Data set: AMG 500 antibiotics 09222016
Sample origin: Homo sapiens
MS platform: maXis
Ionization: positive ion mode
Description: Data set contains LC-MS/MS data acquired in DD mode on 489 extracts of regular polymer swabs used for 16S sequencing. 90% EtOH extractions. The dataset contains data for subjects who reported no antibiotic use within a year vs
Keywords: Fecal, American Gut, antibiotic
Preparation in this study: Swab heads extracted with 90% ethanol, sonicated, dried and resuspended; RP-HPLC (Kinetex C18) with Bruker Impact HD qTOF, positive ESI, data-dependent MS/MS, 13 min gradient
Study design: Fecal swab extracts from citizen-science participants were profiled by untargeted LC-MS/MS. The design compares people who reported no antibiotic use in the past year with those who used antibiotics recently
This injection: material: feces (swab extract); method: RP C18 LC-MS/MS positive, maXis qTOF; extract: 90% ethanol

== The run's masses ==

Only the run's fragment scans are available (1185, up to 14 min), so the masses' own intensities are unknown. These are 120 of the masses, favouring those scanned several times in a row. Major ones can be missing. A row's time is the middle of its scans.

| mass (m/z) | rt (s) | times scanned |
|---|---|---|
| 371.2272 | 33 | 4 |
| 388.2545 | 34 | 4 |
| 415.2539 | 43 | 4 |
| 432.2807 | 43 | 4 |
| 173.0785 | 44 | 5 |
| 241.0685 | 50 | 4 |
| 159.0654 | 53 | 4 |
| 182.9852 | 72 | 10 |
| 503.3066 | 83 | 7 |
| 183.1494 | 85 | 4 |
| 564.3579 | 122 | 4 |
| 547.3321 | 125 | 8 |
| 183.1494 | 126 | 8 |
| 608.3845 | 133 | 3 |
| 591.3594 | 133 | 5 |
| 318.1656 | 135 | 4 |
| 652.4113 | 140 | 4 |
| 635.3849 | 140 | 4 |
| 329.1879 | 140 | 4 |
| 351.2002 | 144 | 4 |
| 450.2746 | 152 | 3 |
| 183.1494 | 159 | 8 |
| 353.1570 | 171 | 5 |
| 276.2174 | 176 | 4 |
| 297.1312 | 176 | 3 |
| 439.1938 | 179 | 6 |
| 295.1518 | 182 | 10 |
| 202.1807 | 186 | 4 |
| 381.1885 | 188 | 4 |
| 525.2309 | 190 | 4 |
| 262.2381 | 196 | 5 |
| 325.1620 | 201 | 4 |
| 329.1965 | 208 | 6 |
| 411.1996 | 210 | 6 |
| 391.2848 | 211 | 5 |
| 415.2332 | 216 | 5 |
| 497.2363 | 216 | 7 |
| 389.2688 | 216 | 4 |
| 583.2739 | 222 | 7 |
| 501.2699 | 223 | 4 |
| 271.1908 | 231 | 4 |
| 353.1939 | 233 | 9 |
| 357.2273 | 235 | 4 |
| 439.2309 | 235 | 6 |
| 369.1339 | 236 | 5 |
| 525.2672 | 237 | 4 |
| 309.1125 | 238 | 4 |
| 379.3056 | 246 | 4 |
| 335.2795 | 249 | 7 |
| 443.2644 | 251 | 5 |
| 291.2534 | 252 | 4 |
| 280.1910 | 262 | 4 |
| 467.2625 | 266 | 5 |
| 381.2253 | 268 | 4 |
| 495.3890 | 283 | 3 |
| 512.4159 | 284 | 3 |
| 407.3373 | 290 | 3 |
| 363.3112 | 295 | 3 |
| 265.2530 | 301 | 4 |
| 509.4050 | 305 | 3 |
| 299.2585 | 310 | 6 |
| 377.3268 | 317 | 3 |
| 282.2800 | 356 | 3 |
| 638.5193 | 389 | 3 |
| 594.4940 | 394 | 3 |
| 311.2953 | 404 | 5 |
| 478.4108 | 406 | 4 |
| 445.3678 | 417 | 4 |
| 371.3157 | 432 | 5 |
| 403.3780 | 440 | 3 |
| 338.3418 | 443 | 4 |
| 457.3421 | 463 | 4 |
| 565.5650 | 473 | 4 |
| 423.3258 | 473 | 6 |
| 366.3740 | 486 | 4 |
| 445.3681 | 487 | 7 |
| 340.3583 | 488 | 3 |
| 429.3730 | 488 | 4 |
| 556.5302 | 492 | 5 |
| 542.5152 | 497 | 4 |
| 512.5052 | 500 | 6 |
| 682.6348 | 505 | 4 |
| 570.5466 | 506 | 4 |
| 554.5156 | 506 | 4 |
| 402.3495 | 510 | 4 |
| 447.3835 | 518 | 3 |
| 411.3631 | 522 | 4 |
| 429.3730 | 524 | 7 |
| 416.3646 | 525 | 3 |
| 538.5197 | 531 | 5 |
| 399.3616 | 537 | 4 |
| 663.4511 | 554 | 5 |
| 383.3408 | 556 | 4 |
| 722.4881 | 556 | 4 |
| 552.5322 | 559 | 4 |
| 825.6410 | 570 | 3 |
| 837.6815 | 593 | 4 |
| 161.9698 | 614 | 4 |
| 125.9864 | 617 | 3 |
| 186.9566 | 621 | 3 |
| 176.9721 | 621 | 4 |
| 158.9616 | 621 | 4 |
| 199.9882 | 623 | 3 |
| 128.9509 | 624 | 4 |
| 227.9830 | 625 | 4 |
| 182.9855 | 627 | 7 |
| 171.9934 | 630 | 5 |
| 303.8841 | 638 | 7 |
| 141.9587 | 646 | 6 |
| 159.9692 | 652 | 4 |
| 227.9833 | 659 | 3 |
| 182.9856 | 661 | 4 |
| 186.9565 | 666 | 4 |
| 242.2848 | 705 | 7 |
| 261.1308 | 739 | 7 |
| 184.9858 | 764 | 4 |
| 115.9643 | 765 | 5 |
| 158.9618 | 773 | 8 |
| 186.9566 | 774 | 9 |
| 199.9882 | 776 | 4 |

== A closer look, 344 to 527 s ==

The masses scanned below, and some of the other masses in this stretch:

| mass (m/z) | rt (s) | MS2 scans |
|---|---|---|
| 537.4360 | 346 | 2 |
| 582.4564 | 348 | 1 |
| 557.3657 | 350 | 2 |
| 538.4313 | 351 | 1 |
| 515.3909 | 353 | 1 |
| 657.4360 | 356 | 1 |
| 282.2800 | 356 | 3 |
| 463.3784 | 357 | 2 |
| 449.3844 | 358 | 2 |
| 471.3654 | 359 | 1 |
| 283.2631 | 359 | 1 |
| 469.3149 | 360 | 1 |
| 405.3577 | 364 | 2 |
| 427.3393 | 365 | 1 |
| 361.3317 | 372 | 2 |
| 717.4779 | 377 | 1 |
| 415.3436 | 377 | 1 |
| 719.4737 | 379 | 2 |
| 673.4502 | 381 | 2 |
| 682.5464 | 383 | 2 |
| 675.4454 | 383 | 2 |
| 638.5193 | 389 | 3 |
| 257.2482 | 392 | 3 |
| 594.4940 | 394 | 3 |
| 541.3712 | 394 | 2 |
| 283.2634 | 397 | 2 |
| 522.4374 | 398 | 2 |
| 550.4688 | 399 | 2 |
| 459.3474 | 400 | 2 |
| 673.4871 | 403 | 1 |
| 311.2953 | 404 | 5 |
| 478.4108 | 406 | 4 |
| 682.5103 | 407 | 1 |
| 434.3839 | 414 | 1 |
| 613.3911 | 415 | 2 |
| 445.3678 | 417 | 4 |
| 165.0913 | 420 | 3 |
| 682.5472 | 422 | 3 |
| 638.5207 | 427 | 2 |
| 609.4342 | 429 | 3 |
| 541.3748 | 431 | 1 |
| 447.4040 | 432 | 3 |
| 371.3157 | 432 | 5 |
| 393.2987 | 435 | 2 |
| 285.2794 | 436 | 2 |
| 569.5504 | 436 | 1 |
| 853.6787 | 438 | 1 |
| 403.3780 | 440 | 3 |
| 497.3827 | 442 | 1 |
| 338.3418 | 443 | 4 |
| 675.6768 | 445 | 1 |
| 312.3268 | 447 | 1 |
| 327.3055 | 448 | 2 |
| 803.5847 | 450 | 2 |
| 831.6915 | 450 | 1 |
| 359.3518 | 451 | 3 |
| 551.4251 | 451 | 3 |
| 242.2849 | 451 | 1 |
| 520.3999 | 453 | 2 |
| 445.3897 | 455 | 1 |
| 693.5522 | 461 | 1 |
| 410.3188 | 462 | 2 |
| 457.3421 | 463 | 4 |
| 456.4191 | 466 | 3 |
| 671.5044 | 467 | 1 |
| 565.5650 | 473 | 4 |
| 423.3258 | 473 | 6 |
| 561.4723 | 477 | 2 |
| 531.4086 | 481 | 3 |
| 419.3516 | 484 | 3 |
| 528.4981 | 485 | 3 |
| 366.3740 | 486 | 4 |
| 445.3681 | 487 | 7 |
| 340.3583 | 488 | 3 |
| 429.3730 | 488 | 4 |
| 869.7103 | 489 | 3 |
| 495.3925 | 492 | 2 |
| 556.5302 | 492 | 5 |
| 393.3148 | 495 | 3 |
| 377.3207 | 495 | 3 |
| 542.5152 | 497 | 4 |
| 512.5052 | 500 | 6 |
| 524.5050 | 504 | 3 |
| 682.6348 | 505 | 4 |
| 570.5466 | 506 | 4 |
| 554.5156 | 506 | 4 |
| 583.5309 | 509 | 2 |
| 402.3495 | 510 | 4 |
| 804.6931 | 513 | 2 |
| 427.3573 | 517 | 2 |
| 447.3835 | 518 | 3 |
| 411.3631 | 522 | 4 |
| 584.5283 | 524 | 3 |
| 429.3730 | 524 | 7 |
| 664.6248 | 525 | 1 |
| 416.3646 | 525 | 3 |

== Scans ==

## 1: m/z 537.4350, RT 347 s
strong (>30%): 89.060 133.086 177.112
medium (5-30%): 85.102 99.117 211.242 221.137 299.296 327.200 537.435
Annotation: Ion C29H61O8+, likely [M+H]+ of C29H60O8; structure open. Likely class: Organooxygen compounds. This scan alone may not settle the call.
Possible structures for C29H60O8 [M+H]+ (probability): 0.33 CCCCCCCCCCCCCCCOCCOCCOCCOCCOCCOCCOCCO | 0.03 CC(C)CCCC(C)CCCC(C)CCOCCOCCOCCOCCOCCOCCOCCO | 0.64 none of these
Annotated peaks: 537.435: precursor | 327.200: C14H31O8+ | 299.296: C19H39O2+ | 211.242: C15H31+ | 99.117: C7H15+ | 85.102: C6H13+

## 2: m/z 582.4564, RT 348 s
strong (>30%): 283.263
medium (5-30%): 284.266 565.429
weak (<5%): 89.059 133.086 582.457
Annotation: Likely CCCCCCCCCCCCCCCC(=O)OCCOCCOCCOCCOCCOCCOCCO or a close isomer (C30H60O9, [M+NH4]+). Likely class: Fatty Acyls.
Annotated peaks: 582.457: precursor | 565.429: C30H61O9+ (NH3 lost) | 283.263: C18H35O2+

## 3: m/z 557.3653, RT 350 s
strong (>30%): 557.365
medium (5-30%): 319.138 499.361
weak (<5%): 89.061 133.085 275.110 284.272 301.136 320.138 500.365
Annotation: Likely CCCCCCCCCCCCCCCC(=O)OCCOCCOCCOCCOCCOCC(=O)O or a close isomer (C28H54O9, [M+Na]+). Likely class: Carboxylic acids and derivatives.
Annotated peaks: 557.365: precursor | 275.110: C10H20NaO7+ | 133.085: C6H13O3+ | 89.061: C4H9O2+

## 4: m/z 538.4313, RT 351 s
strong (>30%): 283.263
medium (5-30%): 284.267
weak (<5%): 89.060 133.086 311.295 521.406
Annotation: Likely CCCCCCCCCCCCCCCC(=O)OCCOCCOCCOCCOCCOCCO or a close isomer (C28H56O8, [M+NH4]+). Likely class: Fatty Acyls.
Annotated peaks: 283.263: C18H35O2+

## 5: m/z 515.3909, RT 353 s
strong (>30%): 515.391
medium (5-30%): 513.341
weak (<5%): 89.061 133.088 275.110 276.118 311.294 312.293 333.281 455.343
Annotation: Ion formula probably C27H56NaO7+. This ion alone may not settle the call.

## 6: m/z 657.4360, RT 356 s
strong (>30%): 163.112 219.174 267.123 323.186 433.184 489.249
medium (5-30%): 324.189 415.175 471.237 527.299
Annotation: [M+H]+ of C39H60O8; best candidate, uncertain: CC(C)(C)c1cc(CCC(=O)OCC(CO)(CO)COC(=O)CCc2cc(C(C)(C)C)c(O)c(C(C)(C)C)c2)cc(C(C)(C)C)c1O. Likely class: Benzene and substituted derivatives.
Possible structures for C39H60O8 [M+H]+ (probability): 0.63 CC(C)(C)c1cc(CCC(=O)OCC(CO)(CO)COC(=O)CCc2cc(C(C)(C)C)c(O)c(C(C)(C)C)c2)cc(C(C)(C)C)c1O | 0.07 CC(C)(C)c1cc(CCC(=O)OCC(C)(COC(=O)CCc2cc(C(C)(C)C)c(O)c(C(C)(C)C)c2)C(O)O)cc(C(C)(C)C)c1O | 0.30 none of these
Annotated peaks: 527.299: C31H43O7+ | 489.249: C27H37O8+ | 471.237: C27H35O7+ | 433.184: C23H29O8+ | 415.175: C23H27O7+ | 323.186: C18H27O5+ | 267.123: C14H19O5+ | 219.174: C15H23O+ | 163.112: C11H15O+

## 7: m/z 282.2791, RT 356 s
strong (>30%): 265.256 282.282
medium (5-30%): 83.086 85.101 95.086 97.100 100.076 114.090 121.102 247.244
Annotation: Ion formula C18H36NO+; adduct and structure open.

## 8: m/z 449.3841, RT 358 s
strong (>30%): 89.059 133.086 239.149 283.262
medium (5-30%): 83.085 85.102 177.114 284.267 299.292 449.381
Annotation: Ion formula C25H53O6+; adduct and structure open. Likely class: Organooxygen compounds.
Annotated peaks: 449.381: precursor | 239.149: C10H23O6+ | 85.102: C6H13+ | 83.085: C6H11+

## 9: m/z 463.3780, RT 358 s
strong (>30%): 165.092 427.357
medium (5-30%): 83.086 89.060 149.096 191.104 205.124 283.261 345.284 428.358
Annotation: Tentatively Cc1c(C)c2c(c(C)c1O)CCC(C)(CCCC(C)CCCC(C)(O)CCCC(C)(C)O)O2 or a related isomer (C29H50O4, [M+H]+). Likely class: Prenol lipids.
Possible structures for C29H50O4 [M+H]+ (probability): 0.37 Cc1c(C)c2c(c(C)c1O)CCC(C)(CCCC(C)CCCC(C)(O)CCCC(C)(C)O)O2 | 0.10 CC1=C(C)C(=O)C(CCC(C)(O)CCCC(C)CCCC(C)CCCC(C)(C)O)=C(C)C1=O | 0.09 Cc1c(C)c2c(c(C)c1O)CCC(C)(CCCC(C)CC(O)CC(C)CCCC(C)(C)O)O2 | 0.04 Cc1c(C)c2c(c(C)c1O)CC(O)C(C)(CCCC(C)CCCC(C)CCCC(C)CO)O2 (in silico) | 0.40 none of these
Annotated peaks: 427.357: C29H47O2+ (2 H2O lost) | 205.124: C13H17O2+ | 165.092: C10H13O2+ | 149.096: C10H13O+ | 83.086: C6H11+

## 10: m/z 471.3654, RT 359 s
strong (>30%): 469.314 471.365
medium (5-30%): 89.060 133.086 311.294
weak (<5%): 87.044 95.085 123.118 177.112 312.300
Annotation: Ion formula C25H52NaO6+; adduct and structure open. This ion alone may not settle the call.

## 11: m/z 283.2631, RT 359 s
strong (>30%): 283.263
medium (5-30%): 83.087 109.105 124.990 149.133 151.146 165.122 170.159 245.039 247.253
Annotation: Ion formula probably C18H35O2+.

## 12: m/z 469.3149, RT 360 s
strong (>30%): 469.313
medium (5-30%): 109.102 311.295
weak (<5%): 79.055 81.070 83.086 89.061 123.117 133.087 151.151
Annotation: Formula candidates: C26H45O7+ 0.29. Small ions: 133.087 C6H13O3+, 123.117 C9H15+, 109.102 C8H13+, 89.061 C4H9O2+, 83.086 C6H11+, 81.070 C6H9+, 79.055 C6H7+. Commonly read as 133.087 (polyethylene glycol unit), 89.061 (polyethylene glycol unit), though other structures fit.

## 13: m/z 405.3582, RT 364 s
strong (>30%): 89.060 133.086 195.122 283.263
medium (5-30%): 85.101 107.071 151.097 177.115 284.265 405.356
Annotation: Tentatively 2-[2-[2-(2-pentadecoxyethoxy)ethoxy]ethoxy]ethanol, CCCCCCCCCCCCCCCOCCOCCOCCOCCO or a related isomer (C23H48O5, [M+H]+). Likely class: Organooxygen compounds.
Annotated peaks: 405.356: precursor | 195.122: C8H19O5+ | 151.097: C6H15O4+ | 107.071: C4H11O3+ | 85.101: C6H13+

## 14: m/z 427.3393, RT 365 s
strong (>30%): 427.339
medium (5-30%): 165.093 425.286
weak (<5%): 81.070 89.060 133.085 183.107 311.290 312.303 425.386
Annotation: Elutes with scan 13, and together they fit one molecule, C23H48O5, as [M+H]+ there and [M+Na]+ here. That would make the ion C23H48NaO5+.

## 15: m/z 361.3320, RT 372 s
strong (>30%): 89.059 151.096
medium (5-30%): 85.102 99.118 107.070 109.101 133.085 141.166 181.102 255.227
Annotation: Likely 2-[2-(2-pentadecoxyethoxy)ethoxy]ethanol, CCCCCCCCCCCCCCCOCCOCCOCCO or a close isomer (C21H44O4, [M+H]+). Likely class: Organooxygen compounds.
Annotated peaks: 151.096: C6H15O4+ | 109.101: C8H13+ | 107.070: C4H11O3+ | 99.118: C7H15+ | 85.102: C6H13+

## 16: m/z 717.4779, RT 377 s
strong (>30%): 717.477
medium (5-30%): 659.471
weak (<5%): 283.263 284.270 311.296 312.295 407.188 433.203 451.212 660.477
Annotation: Likely CCCCCCCCCCCCCCCCCC(=O)OCCOCCOCCOCCOCCOCCOCCOCCOCC(=O)O or a close isomer (C36H70O12, [M+Na]+).
Annotated peaks: 717.477: precursor | 433.203: C18H34NaO10+ | 407.188: C16H32NaO10+ | 311.296: C20H39O2+ | 283.263: C18H35O2+

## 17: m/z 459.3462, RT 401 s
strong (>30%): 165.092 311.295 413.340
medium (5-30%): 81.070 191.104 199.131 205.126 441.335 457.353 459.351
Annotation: Ion C29H47O4+, likely [M+H]+ of C29H46O4; structure open. Likely class: Prenol lipids.
Possible structures for C29H46O4 [M+H]+ (probability): 0.08 CC(=CCCC(C)CCCC(C)CCCC1(C)CCc2c(C)c(O)c(C)c(C)c2O1)C(=O)O (in silico) | 0.05 Cc1c(C)c2c(c(C=O)c1O)CCC(C)(C(=O)CCC(C)CCCC(C)CCCC(C)C)O2 | 0.87 none of these
Annotated peaks: 459.351: precursor | 441.335: C29H45O3+ (H2O lost) | 413.340: C28H45O2+ (CH2O2 lost) | 311.295: C20H39O2+ | 165.092: C10H13O2+ | 81.070: C6H9+

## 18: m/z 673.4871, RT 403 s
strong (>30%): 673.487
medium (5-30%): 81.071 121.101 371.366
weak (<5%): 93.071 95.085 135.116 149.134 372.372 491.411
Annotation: Small ions: 121.101 C9H13+, 95.085 C7H11+, 93.071 C7H9+.

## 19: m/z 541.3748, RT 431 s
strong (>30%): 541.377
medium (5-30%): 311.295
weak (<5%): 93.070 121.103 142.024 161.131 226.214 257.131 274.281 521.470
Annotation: Small ions: 93.070 C7H9+.

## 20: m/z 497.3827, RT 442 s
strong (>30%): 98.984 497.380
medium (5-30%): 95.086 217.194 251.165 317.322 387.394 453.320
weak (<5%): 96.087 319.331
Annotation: Small ions: 95.086 C7H11+.

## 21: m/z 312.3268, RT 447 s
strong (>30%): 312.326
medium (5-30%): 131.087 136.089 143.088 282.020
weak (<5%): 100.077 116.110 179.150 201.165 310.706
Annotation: Ion formula probably C20H42NO+. This scan alone may not settle the call.

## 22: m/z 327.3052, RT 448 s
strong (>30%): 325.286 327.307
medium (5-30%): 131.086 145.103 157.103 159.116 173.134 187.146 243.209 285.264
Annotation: Ion formula probably C24H39+. This scan alone may not settle the call.

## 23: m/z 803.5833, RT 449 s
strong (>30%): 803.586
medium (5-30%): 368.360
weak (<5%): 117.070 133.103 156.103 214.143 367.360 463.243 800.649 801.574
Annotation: Small ions: 156.103 C8H14NO2+, 117.070 C9H9+.

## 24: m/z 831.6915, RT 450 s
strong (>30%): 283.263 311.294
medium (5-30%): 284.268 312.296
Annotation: Ion formula probably C48H95O10+. This ion alone may not settle the call.
Annotated peaks: 311.294: C20H39O2+ | 283.263: C18H35O2+

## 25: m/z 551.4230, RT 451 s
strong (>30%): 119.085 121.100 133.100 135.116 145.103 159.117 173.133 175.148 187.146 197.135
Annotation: Ion formula probably C40H55O+. This scan alone may not settle the call.

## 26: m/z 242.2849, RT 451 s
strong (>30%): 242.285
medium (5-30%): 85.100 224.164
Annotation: Ion formula C16H36N+; adduct and structure open. This scan alone may not settle the call.

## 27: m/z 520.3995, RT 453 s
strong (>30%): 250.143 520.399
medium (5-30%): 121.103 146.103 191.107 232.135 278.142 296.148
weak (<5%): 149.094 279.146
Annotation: Ion formula probably C31H54NO5+. This scan alone may not settle the call.

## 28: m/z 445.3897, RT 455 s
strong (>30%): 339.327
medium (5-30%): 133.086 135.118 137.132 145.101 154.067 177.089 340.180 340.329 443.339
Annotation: Ion formula probably C26H53O5+.
Possible structures for C26H52O5 [M+H]+ (probability): 0.21 2-[2-(2-hydroxyethoxy)ethoxy]ethyl icosanoate, CCCCCCCCCCCCCCCCCCCC(=O)OCCOCCOCCO | 0.08 2-[2-(2-hydroxyethoxy)ethoxy]ethyl 2,2-dihexyloctanoate, CCCCCCC(CCCCCC)(CCCCCC)C(=O)OCCOCCOCCO | 0.03 CCCCC(CC)CC(CC)(CC(CC)CCCC)C(=O)OCCOCCOCCO | 0.68 none of these
Annotated peaks: 339.327: C22H43O2+ | 145.101: C11H13+ | 137.132: C10H17+ | 135.118: C10H15+

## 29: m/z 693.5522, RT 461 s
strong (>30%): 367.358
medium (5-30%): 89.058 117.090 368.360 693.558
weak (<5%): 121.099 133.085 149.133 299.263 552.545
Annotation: Tentatively CCCCCCCCCCCCCCCCCCCCCC(=O)OCCOCCOCCOCCOCCOCCOCCOCCO or a related isomer (C38H76O10, [M+H]+).
Annotated peaks: 693.558: precursor | 367.358: C24H47O2+ | 117.090: C6H13O2+

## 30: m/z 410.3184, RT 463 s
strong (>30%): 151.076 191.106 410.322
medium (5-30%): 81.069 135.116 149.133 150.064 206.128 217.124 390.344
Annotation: Small ions: 151.076 C9H11O2+, 149.133 C11H17+.

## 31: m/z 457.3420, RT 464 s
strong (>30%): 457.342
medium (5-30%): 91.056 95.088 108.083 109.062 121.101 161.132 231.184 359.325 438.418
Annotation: Ion formula probably C24H51NaO4P+. This ion alone may not settle the call.

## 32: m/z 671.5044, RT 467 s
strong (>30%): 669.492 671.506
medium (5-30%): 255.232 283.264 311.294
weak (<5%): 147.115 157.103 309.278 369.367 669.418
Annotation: Unassigned.

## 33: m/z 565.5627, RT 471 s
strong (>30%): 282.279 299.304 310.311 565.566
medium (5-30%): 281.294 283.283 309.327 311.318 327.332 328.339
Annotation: Likely N-[2-(hexadecanoylamino)ethyl]octadecanamide, CCCCCCCCCCCCCCCCCC(=O)NCCNC(=O)CCCCCCCCCCCCCCC or a close isomer (C36H72N2O2, [M+H]+).
Annotated peaks: 565.566: precursor | 310.311: C20H40NO+ | 309.327: C20H41N2+ | 282.279: C18H36NO+ | 281.294: C18H37N2+

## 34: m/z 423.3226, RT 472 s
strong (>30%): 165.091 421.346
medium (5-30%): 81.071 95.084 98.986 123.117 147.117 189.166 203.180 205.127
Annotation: Ion formula probably C29H43O2+. This scan alone may not settle the call.
Possible structures (probability): 0.18 Vatiquinone, CC(C)=CCCC(C)=CCCC(C)=CCCC(C)(O)CCC1=C(C)C(=O)C(C)=C(C)C1=O as [M+H-H2O]+ | 0.11 CC(C)=CCCC(C)=CC=CC(C)=CCCC1(C)CCc2c(C)c(O)c(C)c(C)c2O1 as [M+H]+ | 0.71 none of these
Annotated peaks: 203.180: C15H23+ | 165.091: C10H13O2+ | 147.117: C11H15+ | 123.117: C9H15+ | 81.071: C6H9+

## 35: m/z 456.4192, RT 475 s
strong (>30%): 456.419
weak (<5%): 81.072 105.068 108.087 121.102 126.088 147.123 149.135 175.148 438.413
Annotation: Ion formula probably C31H54NO+.

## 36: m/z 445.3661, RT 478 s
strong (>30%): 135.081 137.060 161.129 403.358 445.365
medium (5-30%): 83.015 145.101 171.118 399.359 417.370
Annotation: Ion formula probably C29H49O3+. This scan alone may not settle the call.

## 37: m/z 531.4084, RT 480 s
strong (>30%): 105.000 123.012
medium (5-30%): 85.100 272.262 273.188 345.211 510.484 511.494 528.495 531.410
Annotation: Likely CCCCCCCCCCCCOC(=O)CCSCCC(=O)OCCCCCCC(O)CCCCC or a close isomer (C30H58O5S, [M+H]+). Likely class: Carboxylic acids and derivatives.
Annotated peaks: 531.410: precursor | 345.211: C18H33O4S+ | 273.188: C15H29O2S+ | 123.012: C3H7O3S+ | 105.000: C3H5O2S+

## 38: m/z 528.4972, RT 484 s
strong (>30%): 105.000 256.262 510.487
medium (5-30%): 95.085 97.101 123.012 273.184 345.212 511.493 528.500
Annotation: Ion C32H66NO4+, likely [M+H]+ of C32H65NO4; structure open.
Annotated peaks: 528.500: precursor | 510.487: C32H64NO3+ (H2O lost) | 256.262: C16H34NO+ | 97.101: C7H13+ | 95.085: C7H11+

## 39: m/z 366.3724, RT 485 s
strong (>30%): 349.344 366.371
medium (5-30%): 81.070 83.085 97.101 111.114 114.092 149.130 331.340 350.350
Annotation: Ion formula C24H48NO+; adduct and structure open.

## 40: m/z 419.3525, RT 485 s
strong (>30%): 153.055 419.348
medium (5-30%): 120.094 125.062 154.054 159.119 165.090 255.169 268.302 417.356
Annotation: Not annotated.

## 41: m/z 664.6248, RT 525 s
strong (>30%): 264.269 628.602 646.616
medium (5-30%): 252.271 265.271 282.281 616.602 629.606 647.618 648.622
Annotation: A weak lead: Cer 42:2;O3, C42H81NO4, [M+H]+.
Annotated peaks: 646.616: C42H80NO3+ (H2O lost) | 628.602: C42H78NO2+ (2 H2O lost) | 616.602: C41H78NO2+ (CH4O2 lost) | 282.281: C18H36NO+ | 264.269: C18H34N+

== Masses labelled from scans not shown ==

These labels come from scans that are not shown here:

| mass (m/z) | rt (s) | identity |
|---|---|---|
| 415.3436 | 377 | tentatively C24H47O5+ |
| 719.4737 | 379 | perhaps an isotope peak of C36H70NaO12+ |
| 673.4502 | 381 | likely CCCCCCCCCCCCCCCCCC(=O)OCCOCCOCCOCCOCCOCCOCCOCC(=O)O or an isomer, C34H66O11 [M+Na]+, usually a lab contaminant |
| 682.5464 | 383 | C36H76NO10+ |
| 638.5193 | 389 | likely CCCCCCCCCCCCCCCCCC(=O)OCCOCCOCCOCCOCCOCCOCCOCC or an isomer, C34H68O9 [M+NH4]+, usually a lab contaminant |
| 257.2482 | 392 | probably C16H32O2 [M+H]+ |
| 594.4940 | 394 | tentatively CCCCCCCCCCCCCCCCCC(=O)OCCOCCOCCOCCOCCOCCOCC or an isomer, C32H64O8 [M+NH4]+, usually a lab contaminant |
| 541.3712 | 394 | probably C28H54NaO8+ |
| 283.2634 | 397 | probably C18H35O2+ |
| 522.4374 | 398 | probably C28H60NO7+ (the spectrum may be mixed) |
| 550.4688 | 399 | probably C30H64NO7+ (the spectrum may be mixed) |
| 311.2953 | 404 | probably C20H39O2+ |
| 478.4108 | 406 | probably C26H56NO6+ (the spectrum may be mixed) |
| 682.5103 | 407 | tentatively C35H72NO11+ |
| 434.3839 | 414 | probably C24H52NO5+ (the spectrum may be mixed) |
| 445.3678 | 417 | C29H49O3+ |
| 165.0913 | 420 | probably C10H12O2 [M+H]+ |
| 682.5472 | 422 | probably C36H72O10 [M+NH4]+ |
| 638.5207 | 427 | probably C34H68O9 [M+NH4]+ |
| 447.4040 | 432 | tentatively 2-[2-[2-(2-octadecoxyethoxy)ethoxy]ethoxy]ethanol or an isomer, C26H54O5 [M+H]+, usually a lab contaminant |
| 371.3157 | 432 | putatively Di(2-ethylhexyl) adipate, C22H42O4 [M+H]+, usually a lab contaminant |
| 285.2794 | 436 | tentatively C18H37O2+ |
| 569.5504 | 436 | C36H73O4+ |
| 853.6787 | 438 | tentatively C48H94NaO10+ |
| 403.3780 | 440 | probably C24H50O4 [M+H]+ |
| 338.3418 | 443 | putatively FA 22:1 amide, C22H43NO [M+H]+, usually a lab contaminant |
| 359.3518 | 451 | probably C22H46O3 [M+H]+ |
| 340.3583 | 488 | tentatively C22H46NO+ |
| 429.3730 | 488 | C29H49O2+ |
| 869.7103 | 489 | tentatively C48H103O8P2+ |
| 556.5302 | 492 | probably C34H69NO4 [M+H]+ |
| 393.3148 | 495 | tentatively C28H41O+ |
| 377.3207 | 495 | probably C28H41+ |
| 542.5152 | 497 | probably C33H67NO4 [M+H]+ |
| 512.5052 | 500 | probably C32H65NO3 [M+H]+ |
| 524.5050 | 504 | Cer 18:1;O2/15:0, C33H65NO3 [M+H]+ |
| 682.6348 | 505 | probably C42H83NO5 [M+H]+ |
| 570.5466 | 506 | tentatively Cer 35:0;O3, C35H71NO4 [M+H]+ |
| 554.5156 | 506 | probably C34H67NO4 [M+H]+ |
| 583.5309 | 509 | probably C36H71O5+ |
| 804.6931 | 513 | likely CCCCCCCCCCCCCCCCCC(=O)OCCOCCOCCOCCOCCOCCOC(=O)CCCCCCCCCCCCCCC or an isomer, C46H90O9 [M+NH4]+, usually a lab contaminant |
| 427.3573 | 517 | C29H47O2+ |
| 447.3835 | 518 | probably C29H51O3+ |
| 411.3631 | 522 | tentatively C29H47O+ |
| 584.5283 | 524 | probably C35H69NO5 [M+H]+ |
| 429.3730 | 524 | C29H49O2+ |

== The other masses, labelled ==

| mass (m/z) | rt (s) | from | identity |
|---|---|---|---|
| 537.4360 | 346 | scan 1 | probably C29H60O8 [M+H]+ |
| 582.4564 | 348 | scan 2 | likely CCCCCCCCCCCCCCCC(=O)OCCOCCOCCOCCOCCOCCOCCO or an isomer, C30H60O9 [M+NH4]+, usually a lab contaminant |
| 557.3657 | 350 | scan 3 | likely CCCCCCCCCCCCCCCC(=O)OCCOCCOCCOCCOCCOCC(=O)O or an isomer, C28H54O9 [M+Na]+, usually a lab contaminant |
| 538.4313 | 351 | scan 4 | likely CCCCCCCCCCCCCCCC(=O)OCCOCCOCCOCCOCCOCCO or an isomer, C28H56O8 [M+NH4]+, usually a lab contaminant |
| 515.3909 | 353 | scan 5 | tentatively C27H56NaO7+ |
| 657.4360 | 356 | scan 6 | tentatively CC(C)(C)c1cc(CCC(=O)OCC(CO)(CO)COC(=O)CCc2cc(C(C)(C)C)c(O)c(C(C)(C)C)c2)cc(C(C)(C)C)c1O, C39H60O8 [M+H]+, usually a lab contaminant |
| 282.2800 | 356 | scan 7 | probably C18H36NO+ |
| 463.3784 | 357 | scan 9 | tentatively Cc1c(C)c2c(c(C)c1O)CCC(C)(CCCC(C)CCCC(C)(O)CCCC(C)(C)O)O2 or an isomer, C29H50O4 [M+H]+ |
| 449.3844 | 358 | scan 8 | C25H53O6+ |
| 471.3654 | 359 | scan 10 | probably C25H52NaO6+ |
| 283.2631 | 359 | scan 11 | tentatively C18H35O2+ |
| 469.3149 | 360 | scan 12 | unlabelled |
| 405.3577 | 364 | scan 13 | tentatively 2-[2-[2-(2-pentadecoxyethoxy)ethoxy]ethoxy]ethanol or an isomer, C23H48O5 [M+H]+, usually a lab contaminant |
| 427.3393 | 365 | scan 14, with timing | probably [M+Na]+ of the molecule that gives 405.3577 (C23H48O5), usually a lab contaminant |
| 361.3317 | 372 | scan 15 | likely 2-[2-(2-pentadecoxyethoxy)ethoxy]ethanol or an isomer, C21H44O4 [M+H]+, usually a lab contaminant |
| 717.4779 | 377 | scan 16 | likely CCCCCCCCCCCCCCCCCC(=O)OCCOCCOCCOCCOCCOCCOCCOCCOCC(=O)O or an isomer, C36H70O12 [M+Na]+, usually a lab contaminant |
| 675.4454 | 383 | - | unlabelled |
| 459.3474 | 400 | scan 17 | probably C29H46O4 [M+H]+ |
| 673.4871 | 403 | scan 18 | unlabelled |
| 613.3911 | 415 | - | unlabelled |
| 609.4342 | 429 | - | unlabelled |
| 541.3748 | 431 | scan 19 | unlabelled |
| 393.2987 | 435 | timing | probably [M+Na]+ of the molecule that gives 371.3157 (putatively Di(2-ethylhexyl) adipate), usually a lab contaminant |
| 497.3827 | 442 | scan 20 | unlabelled |
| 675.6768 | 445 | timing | probably [2M+H]+ of the molecule that gives 338.3418 (putatively FA 22:1 amide), usually a lab contaminant |
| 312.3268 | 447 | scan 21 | tentatively C20H42NO+ |
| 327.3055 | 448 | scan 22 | tentatively C24H39+ |
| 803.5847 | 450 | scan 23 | unlabelled |
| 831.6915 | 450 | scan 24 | tentatively C48H95O10+ |
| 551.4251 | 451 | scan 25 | tentatively C40H55O+ |
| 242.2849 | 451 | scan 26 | probably C16H36N+ |
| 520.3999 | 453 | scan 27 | tentatively C31H54NO5+ |
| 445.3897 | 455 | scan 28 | tentatively C26H53O5+ |
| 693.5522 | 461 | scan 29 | tentatively CCCCCCCCCCCCCCCCCCCCCC(=O)OCCOCCOCCOCCOCCOCCOCCOCCO or an isomer, C38H76O10 [M+H]+, usually a lab contaminant |
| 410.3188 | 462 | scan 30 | unlabelled |
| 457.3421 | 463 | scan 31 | tentatively C24H51NaO4P+ |
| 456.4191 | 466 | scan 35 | tentatively C31H54NO+ |
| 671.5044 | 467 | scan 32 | unlabelled |
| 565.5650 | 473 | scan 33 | likely N-[2-(hexadecanoylamino)ethyl]octadecanamide or an isomer, C36H72N2O2 [M+H]+, usually a lab contaminant |
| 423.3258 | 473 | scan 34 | tentatively C29H43O2+ |
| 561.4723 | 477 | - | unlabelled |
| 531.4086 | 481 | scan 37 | likely CCCCCCCCCCCCOC(=O)CCSCCC(=O)OCCCCCCC(O)CCCCC or an isomer, C30H58O5S [M+H]+, usually a lab contaminant |
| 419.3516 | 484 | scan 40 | unlabelled |
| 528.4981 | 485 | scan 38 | probably C32H65NO4 [M+H]+ |
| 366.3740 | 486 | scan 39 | probably C24H48NO+ |
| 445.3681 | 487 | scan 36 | tentatively C29H49O3+ |
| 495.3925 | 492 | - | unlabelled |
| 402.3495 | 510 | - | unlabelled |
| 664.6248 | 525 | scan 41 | tentatively Cer 42:2;O3, C42H81NO4 [M+H]+ |
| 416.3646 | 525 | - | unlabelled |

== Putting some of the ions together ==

- At 364 s, 2 masses probably come from one molecule, tentatively 2-[2-[2-(2-pentadecoxyethoxy)ethoxy]ethoxy]ethanol or an isomer (C23H48O5), usually a lab contaminant: 405.3577 [M+H]+ and 427.3393 [M+Na]+.
- At 432 s, 2 masses probably come from one molecule, putatively Di(2-ethylhexyl) adipate (C22H42O4), usually a lab contaminant: 371.3157 [M+H]+ and 393.2987 [M+Na]+.
- At 443 s, 2 masses probably come from one molecule, putatively FA 22:1 amide (C22H43NO), usually a lab contaminant: 338.3418 [M+H]+ and 675.6768 [2M+H]+.